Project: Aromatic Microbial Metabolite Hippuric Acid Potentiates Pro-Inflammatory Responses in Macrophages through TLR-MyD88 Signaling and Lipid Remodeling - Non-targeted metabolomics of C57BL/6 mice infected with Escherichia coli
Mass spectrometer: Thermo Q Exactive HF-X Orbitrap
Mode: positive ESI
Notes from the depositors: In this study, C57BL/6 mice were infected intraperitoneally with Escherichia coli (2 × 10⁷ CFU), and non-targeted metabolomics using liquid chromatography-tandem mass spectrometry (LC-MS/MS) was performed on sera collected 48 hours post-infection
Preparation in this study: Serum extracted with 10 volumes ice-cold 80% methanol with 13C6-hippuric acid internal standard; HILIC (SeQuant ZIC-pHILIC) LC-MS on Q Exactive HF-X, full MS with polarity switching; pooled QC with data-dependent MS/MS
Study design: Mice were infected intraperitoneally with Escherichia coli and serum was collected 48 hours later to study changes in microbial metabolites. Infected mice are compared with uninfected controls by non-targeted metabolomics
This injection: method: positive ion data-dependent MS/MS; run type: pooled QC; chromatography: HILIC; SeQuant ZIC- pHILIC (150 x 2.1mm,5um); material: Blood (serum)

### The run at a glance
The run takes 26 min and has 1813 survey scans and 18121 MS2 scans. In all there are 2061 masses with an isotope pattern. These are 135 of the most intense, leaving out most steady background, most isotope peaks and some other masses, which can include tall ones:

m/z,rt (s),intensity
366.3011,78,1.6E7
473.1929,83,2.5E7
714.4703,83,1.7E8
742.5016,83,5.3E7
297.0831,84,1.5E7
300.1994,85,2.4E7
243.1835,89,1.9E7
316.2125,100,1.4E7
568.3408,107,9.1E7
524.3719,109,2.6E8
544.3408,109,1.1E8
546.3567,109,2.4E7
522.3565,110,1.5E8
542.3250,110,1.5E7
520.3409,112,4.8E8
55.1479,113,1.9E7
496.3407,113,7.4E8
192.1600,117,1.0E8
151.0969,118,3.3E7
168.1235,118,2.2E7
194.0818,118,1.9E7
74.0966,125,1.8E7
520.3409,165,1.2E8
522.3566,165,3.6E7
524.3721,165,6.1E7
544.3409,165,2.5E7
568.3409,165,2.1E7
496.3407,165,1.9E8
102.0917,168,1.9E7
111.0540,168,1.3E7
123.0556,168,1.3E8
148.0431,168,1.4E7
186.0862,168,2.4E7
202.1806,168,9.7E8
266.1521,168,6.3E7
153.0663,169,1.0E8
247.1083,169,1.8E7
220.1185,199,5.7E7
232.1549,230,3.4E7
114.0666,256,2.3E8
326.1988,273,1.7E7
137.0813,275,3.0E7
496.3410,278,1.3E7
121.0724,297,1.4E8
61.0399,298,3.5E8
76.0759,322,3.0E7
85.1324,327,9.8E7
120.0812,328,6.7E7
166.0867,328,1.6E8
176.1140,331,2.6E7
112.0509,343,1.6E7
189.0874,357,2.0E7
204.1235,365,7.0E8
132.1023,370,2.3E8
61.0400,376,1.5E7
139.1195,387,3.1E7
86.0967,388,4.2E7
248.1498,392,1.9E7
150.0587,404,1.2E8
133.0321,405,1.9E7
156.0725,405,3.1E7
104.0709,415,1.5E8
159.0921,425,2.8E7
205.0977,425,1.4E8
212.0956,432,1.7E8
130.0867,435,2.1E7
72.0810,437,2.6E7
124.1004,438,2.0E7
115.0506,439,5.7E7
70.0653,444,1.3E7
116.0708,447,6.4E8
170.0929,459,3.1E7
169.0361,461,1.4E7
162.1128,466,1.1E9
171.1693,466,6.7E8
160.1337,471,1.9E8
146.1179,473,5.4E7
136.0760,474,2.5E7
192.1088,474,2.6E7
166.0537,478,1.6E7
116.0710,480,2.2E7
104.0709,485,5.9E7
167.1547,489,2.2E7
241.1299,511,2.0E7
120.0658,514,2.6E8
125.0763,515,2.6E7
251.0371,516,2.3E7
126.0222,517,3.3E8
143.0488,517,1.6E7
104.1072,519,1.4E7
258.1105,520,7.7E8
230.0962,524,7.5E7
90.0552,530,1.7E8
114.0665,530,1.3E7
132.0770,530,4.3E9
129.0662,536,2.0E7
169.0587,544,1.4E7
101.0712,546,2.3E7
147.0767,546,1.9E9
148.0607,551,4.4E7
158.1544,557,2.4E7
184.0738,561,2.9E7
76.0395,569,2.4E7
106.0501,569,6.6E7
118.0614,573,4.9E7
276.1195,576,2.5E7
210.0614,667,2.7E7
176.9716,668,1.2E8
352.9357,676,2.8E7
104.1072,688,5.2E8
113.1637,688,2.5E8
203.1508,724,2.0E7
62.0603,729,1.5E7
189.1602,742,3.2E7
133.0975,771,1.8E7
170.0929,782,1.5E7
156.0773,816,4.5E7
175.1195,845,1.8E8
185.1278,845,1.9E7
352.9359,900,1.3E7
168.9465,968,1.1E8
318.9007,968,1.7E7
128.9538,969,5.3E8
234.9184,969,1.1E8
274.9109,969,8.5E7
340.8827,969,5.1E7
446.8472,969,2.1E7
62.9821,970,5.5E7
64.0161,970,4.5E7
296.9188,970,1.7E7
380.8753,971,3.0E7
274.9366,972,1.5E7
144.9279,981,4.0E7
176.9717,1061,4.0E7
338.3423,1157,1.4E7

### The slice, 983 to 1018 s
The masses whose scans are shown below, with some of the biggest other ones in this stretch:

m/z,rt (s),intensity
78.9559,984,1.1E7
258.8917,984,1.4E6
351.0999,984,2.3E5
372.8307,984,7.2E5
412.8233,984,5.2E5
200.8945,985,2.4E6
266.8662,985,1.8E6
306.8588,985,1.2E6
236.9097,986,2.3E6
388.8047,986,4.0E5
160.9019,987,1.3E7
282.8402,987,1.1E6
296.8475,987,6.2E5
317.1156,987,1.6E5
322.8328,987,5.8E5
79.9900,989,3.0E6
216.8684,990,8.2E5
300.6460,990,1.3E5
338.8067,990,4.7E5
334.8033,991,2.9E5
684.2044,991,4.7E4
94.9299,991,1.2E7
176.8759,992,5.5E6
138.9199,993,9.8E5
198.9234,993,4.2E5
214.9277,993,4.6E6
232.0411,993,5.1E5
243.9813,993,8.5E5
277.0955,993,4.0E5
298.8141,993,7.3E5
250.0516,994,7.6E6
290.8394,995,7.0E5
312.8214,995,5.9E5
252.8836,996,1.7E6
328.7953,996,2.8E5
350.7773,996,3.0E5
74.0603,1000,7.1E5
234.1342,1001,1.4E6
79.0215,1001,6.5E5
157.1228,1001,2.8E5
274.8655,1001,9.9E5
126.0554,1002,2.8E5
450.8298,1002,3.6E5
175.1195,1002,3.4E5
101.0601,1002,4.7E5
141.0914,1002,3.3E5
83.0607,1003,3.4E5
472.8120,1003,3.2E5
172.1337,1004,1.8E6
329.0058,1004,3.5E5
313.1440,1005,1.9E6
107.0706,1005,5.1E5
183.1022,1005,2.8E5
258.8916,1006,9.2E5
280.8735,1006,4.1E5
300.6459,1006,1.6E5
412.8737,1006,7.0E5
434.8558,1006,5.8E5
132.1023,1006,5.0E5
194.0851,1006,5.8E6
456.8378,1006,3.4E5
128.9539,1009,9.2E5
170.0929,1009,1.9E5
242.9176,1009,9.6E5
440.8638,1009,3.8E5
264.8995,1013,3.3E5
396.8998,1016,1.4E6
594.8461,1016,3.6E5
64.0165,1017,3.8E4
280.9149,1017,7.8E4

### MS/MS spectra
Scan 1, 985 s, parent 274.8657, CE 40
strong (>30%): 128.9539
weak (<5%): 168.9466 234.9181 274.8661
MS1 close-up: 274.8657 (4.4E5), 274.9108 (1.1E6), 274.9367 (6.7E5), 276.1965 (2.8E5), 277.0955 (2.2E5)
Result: Reads as inorganic or metal-containing ion. (p = 0.80) The spectrum may be mixed.

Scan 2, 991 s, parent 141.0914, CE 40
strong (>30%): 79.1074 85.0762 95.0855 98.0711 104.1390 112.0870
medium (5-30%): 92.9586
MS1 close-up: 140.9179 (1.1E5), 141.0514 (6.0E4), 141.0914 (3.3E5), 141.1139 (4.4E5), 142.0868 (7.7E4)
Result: Likely formula C8H12O2 ([M+H]+, ion C8H13O2+). The spectrum may be mixed.

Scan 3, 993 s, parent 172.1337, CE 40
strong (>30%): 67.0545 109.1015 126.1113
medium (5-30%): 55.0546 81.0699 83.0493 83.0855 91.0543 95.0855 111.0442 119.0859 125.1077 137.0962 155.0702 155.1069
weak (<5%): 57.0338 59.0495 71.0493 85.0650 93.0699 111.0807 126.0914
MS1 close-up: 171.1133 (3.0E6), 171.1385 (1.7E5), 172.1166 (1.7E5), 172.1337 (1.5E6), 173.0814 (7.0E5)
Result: Composition C9H18NO2+; not identified further. (p = 1.00).
Assigned peaks: m/z 155.1069 C9H15O2+ (loss of NH3); m/z 137.0962 C9H13O+ (loss of H2O + NH3); m/z 119.0859 C9H11+ (loss of 2 H2O + NH3); m/z 111.0807 C7H11O+ (loss of C2H7NO); m/z 109.1015 C8H13+ (loss of CH5NO2); m/z 95.0855 C7H11+ (loss of C2H7NO2); m/z 93.0699 C7H9+; m/z 91.0543 C7H7+; m/z 83.0855 C6H11+ (loss of C3H7NO2); m/z 83.0493 C5H7O+ (loss of C4H11NO); m/z 81.0699 C6H9+ (loss of C3H9NO2); m/z 71.0493 C4H7O+; m/z 67.0545 C5H7+; m/z 55.0546 C4H7+

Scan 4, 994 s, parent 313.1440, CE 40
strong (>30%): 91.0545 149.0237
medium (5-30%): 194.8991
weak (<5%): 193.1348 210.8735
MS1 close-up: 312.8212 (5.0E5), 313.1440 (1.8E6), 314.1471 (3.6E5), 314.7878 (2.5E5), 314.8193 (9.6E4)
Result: Likely Benzyl butyl phthalate, CCCCOC(=O)c1ccccc1C(=O)OCc1ccccc1 or a close isomer (C19H20O4, [M+H]+). (p = 0.86). Class: Benzene and substituted derivatives.
Assigned peaks: m/z 149.0237 C8H5O3+; m/z 91.0545 C7H7+

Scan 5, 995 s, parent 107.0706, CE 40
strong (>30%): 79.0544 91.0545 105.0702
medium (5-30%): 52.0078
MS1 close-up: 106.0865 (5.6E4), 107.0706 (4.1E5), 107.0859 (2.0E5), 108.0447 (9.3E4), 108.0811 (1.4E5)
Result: Likely formula C4H10O3 ([M+H]+, ion C4H11O3+). Some main peaks are unassigned, so the spectrum may be mixed.

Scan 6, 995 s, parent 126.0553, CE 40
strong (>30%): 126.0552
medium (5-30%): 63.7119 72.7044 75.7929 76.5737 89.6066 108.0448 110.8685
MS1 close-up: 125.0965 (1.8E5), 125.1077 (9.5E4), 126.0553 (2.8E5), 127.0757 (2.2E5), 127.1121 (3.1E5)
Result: Composition C6H8NO2+; not identified further. A better scan would help confirm this.

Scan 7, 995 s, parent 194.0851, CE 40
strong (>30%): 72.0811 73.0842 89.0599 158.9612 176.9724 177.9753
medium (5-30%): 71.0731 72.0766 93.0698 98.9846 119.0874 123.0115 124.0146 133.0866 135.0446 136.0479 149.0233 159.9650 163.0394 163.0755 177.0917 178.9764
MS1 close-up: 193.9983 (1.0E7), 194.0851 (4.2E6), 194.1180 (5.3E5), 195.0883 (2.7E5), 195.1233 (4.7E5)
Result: Composition C7H16NO3S+; not identified further. This ion alone may not settle the call. Some main peaks are unassigned, so the spectrum may be mixed. The spectrum may be mixed.

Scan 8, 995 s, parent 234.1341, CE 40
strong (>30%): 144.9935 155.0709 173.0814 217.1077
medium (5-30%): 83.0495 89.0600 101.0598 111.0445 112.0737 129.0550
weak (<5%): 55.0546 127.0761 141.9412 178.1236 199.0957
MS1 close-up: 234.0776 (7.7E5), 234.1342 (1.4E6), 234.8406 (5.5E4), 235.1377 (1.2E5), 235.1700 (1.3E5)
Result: Composition C10H20NO5+; not identified further. (p = 1.00).
Assigned peaks: m/z 217.1077 C10H17O5+ (loss of NH3); m/z 173.0814 C8H13O4+ (loss of C2H7NO); m/z 155.0709 C8H11O3+; m/z 129.0550 C6H9O3+; m/z 111.0445 C6H7O2+; m/z 101.0598 C5H9O2+; m/z 89.0600 C4H9O2+; m/z 83.0495 C5H7O+; m/z 55.0546 C4H7+

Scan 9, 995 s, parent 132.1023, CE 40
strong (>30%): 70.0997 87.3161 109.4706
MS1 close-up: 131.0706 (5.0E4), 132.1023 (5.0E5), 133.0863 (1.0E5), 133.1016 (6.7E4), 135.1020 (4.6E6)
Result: Composition C6H14NO2+; not identified further. A better scan would help confirm this. Some main peaks are unassigned, so the spectrum may be mixed.

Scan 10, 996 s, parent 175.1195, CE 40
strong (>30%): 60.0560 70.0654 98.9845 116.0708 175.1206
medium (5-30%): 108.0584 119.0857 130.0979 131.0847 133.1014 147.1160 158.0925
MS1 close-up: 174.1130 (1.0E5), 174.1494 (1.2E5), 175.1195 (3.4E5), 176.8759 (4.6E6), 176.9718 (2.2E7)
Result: Likely Arginine, NC(N)=NCCCC(N)C(=O)O or a close isomer (C6H14N4O2, [M+H]+). (p = 0.76). Class: Carboxylic acids and derivatives.
Assigned peaks: m/z 175.1206 C6H15N4O2+ precursor; m/z 158.0925 C6H12N3O2+ (loss of NH3); m/z 130.0979 C5H12N3O+ (loss of CH3NO); m/z 116.0708 C5H10NO2+ (loss of CH5N3); m/z 70.0654 C4H8N+
Ranked candidates for C6H14N4O2 [M+H]+: Arginine, NC(N)=NCCCC(N)C(=O)O (44%); something else (56%)

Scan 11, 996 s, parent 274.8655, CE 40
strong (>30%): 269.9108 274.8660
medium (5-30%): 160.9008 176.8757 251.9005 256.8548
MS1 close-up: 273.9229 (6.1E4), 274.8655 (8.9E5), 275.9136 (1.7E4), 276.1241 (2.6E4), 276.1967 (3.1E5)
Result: Reads as inorganic or metal-containing ion. (p = 0.80)

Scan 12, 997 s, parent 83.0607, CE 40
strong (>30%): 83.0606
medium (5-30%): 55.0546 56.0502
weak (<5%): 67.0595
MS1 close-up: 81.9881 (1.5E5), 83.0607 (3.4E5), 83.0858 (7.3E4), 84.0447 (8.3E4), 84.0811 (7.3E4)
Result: Likely formula C4H6N2 ([M+H]+, ion C4H7N2+).

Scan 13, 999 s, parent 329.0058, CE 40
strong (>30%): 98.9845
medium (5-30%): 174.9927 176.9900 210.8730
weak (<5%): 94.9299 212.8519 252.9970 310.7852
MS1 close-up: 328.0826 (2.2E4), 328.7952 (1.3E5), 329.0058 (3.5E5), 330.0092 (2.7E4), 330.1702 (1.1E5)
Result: Ion formula probably C9H19Cl3O4P+. (p = 0.86) Class: Organic phosphoric acids and derivatives. The selected precursor is its M+2 isotope peak.

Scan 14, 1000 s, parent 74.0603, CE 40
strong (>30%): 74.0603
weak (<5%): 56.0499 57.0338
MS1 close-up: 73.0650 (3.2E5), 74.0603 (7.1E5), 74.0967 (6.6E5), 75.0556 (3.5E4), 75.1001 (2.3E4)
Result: Likely formula C3H7NO ([M+H]+, ion C3H8NO+). (p = 0.89).
Assigned peaks: m/z 74.0603 C3H8NO+ precursor; m/z 57.0338 C3H5O+ (loss of NH3); m/z 56.0499 C3H6N+ (loss of H2O)
Ranked candidates for C3H7NO [M+H]+: Aminoacetone, CC(=O)CN (11%); Propanamide, CCC(N)=O (9%); 2-aminoprop-2-en-1-ol, C=C(N)CO (3%); something else (77%)

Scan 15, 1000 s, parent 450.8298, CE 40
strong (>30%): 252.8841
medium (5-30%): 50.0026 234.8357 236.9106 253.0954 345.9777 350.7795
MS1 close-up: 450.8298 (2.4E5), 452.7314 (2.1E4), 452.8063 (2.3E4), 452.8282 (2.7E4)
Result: Reads as inorganic or metal-containing ion. (p = 0.80)

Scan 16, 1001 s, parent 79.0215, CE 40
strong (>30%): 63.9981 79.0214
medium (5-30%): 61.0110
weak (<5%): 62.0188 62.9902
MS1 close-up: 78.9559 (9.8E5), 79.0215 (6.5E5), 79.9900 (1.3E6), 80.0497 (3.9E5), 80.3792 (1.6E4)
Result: Likely Dimethyl sulfoxide, C[S+](C)[O-] or a close isomer (C2H6OS, [M+H]+). (p = 0.87) The spectrum may be mixed.
Assigned peaks: m/z 79.0214 C2H7OS+ precursor; m/z 62.9902 CH3OS+ (loss of CH4); m/z 61.0110 C2H5S+ (loss of H2O)
Ranked candidates for C2H6OS [M+H]+: Dimethyl sulfoxide, C[S+](C)[O-] (45%); something else (55%)

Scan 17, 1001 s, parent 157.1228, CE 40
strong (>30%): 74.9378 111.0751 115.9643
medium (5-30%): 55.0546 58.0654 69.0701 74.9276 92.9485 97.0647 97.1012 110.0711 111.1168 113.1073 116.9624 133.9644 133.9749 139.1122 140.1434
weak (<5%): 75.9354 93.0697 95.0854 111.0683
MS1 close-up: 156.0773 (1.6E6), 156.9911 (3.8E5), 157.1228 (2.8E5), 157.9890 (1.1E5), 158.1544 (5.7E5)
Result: Low-mass fragments fit 139.1122 C9H15O+, 113.1073 C6H13N2+, 111.1168 C8H15+, 97.1012 C7H13+, 97.0647 C6H9O+, 69.0701 C5H9+, 55.0546 C4H7+. No formula scored well. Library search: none. The spectrum may be mixed.

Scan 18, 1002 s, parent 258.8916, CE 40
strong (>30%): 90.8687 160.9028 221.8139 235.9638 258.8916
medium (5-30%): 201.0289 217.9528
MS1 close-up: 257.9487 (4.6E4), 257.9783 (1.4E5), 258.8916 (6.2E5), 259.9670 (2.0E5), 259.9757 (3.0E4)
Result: Reads as inorganic or metal-containing ion. (p = 0.65)

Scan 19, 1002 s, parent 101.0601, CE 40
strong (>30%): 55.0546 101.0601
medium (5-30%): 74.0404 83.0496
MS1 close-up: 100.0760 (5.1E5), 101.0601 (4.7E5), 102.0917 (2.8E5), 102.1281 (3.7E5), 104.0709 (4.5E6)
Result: Likely formula C5H8O2 ([M+H]+, ion C5H9O2+). (p = 0.78).
Assigned peaks: m/z 101.0601 C5H9O2+ precursor; m/z 83.0496 C5H7O+ (loss of H2O); m/z 55.0546 C4H7+ (loss of CH2O2)
Ranked candidates for C5H8O2 [M+H]+: Acetylacetone, CC(=O)CC(C)=O (34%); Tiglic acid, CC=C(C)C(=O)O (12%); 3,3-Dimethylacrylic acid, CC(C)=CC(=O)O (10%); 5-valerolactone, O=C1CCCCO1 (5%); something else (39%)

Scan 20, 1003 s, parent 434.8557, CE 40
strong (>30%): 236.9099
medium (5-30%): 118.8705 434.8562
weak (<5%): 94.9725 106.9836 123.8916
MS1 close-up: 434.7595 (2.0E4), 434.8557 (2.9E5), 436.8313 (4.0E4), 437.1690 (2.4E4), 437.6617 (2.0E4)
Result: Reads as inorganic or metal-containing ion. (p = 0.65)

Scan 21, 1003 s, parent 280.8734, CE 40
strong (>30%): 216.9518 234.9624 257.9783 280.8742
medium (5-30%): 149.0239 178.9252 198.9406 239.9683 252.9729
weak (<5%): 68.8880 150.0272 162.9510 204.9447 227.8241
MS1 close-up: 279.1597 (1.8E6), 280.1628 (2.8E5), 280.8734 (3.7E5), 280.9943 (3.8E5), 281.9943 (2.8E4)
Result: Reads as inorganic or metal-containing ion. (p = 0.80) The spectrum may be mixed.

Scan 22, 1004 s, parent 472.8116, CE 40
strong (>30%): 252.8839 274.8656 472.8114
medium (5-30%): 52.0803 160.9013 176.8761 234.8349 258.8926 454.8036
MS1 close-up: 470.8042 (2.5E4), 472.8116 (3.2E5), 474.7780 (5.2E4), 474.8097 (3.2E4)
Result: Reads as inorganic or metal-containing ion. (p = 0.80)

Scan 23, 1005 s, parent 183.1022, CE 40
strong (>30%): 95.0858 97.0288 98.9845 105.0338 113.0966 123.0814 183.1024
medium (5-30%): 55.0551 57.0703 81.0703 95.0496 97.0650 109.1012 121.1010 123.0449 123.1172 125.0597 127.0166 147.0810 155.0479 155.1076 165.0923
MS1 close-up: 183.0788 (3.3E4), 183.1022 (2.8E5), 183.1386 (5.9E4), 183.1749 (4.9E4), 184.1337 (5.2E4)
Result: Composition C10H15O3+; not identified further. (p = 1.00).
Assigned peaks: m/z 183.1024 C10H15O3+ precursor; m/z 165.0923 C10H13O2+ (loss of H2O); m/z 155.1076 C9H15O2+ (loss of CO); m/z 147.0810 C10H11O+ (loss of 2 H2O); m/z 125.0597 C7H9O2+ (loss of C3H6O); m/z 123.0814 C8H11O+ (loss of C2H4O2); m/z 123.0449 C7H7O2+ (loss of C3H8O); m/z 121.1010 C9H13+ (loss of CH2O3); m/z 113.0966 C7H13O+ (loss of C3H2O2); m/z 109.1012 C8H13+ (loss of C2H2O3); m/z 105.0338 C7H5O+; m/z 97.0650 C6H9O+ (loss of C4H6O2); m/z 97.0288 C5H5O2+ (loss of C5H10O); m/z 95.0858 C7H11+ (loss of C3H4O3); m/z 95.0496 C6H7O+ (loss of C4H8O2); m/z 81.0703 C6H9+; m/z 57.0703 C4H9+; m/z 55.0551 C4H7+

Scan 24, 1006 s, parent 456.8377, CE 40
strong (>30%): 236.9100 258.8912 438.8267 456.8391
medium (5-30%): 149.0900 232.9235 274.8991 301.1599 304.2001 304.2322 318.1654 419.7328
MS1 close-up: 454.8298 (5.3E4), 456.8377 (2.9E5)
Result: Reads as inorganic or metal-containing ion. (p = 0.65)

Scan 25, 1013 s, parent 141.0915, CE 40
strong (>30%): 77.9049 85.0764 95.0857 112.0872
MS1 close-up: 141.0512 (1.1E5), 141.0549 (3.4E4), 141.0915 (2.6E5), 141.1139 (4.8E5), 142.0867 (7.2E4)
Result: Likely formula C8H12O2 ([M+H]+, ion C8H13O2+). The spectrum may be mixed.

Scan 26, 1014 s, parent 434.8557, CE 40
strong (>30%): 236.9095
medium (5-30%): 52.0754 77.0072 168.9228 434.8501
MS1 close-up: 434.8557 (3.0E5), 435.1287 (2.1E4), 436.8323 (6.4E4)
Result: Reads as inorganic or metal-containing ion. (p = 0.65)

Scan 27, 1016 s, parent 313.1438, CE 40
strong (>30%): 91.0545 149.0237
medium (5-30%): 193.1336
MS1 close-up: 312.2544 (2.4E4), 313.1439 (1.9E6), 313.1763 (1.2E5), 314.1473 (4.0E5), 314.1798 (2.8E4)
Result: Likely Benzyl butyl phthalate, CCCCOC(=O)c1ccccc1C(=O)OCc1ccccc1 or a close isomer (C19H20O4, [M+H]+). (p = 0.86). Class: Benzene and substituted derivatives.
Assigned peaks: m/z 149.0237 C8H5O3+; m/z 91.0545 C7H7+

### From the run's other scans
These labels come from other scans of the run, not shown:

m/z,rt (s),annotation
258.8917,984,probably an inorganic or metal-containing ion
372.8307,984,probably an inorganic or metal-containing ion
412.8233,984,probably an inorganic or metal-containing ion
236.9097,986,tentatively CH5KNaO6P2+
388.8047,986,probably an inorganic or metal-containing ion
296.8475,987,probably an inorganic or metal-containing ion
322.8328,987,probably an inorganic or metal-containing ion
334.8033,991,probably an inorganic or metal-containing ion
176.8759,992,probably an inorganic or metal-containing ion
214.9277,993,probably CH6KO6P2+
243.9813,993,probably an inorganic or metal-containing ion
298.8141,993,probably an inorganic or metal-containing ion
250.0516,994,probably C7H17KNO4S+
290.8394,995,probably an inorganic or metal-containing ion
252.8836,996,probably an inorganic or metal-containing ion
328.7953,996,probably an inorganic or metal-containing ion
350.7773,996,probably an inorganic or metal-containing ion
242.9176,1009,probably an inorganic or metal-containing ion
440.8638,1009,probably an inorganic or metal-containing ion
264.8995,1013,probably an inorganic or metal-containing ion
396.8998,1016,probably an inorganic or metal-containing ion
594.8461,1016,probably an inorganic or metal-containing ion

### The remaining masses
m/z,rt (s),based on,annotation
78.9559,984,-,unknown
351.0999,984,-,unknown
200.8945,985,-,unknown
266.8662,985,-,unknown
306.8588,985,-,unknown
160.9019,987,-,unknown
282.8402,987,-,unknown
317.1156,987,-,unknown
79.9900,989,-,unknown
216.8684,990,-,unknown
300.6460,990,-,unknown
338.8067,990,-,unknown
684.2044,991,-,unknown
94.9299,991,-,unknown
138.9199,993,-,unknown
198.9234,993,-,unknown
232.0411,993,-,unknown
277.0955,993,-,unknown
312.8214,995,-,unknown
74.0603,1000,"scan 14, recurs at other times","probably C3H7NO [M+H]+ (perhaps background, or a peak's tail)"
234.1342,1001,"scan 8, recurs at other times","C10H20NO5+ (perhaps background, or a peak's tail)"
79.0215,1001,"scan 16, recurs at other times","likely Dimethyl sulfoxide or an isomer, C2H6OS [M+H]+ (the spectrum may be mixed), usually a lab contaminant (perhaps background, or a peak's tail)"
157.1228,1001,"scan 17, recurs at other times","unknown (perhaps background, or a peak's tail)"
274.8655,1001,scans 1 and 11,probably an inorganic or metal-containing ion
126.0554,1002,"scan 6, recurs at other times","probably C6H8NO2+ (perhaps background, or a peak's tail)"
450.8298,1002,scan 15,probably an inorganic or metal-containing ion
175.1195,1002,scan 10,"likely Arginine or an isomer, C6H14N4O2 [M+H]+"
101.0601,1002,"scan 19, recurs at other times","probably C5H8O2 [M+H]+ (perhaps background, or a peak's tail)"
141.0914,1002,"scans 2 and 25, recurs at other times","probably C8H12O2 [M+H]+ (the spectrum may be mixed) (perhaps background, or a peak's tail)"
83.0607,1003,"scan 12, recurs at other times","probably C4H6N2 [M+H]+ (perhaps background, or a peak's tail)"
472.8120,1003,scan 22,probably an inorganic or metal-containing ion
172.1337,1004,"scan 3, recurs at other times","C9H18NO2+ (perhaps background, or a peak's tail)"
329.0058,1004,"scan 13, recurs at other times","perhaps an isotope peak of C9H19Cl3O4P+ (perhaps background, or a peak's tail)"
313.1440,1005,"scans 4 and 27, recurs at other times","likely Benzyl butyl phthalate or an isomer, C19H20O4 [M+H]+, usually a lab contaminant (perhaps background, or a peak's tail)"
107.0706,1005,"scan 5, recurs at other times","probably C4H10O3 [M+H]+ (the spectrum may be mixed) (perhaps background, or a peak's tail)"
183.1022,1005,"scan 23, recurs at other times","C10H15O3+ (perhaps background, or a peak's tail)"
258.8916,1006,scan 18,probably an inorganic or metal-containing ion
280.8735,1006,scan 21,probably an inorganic or metal-containing ion
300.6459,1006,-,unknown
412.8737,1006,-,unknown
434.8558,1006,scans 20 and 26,probably an inorganic or metal-containing ion
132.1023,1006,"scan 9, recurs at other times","probably C6H14NO2+ (the spectrum may be mixed) (perhaps background, or a peak's tail)"
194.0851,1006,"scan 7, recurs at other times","probably C7H16NO3S+ (the spectrum may be mixed) (perhaps background, or a peak's tail)"
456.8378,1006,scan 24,probably an inorganic or metal-containing ion
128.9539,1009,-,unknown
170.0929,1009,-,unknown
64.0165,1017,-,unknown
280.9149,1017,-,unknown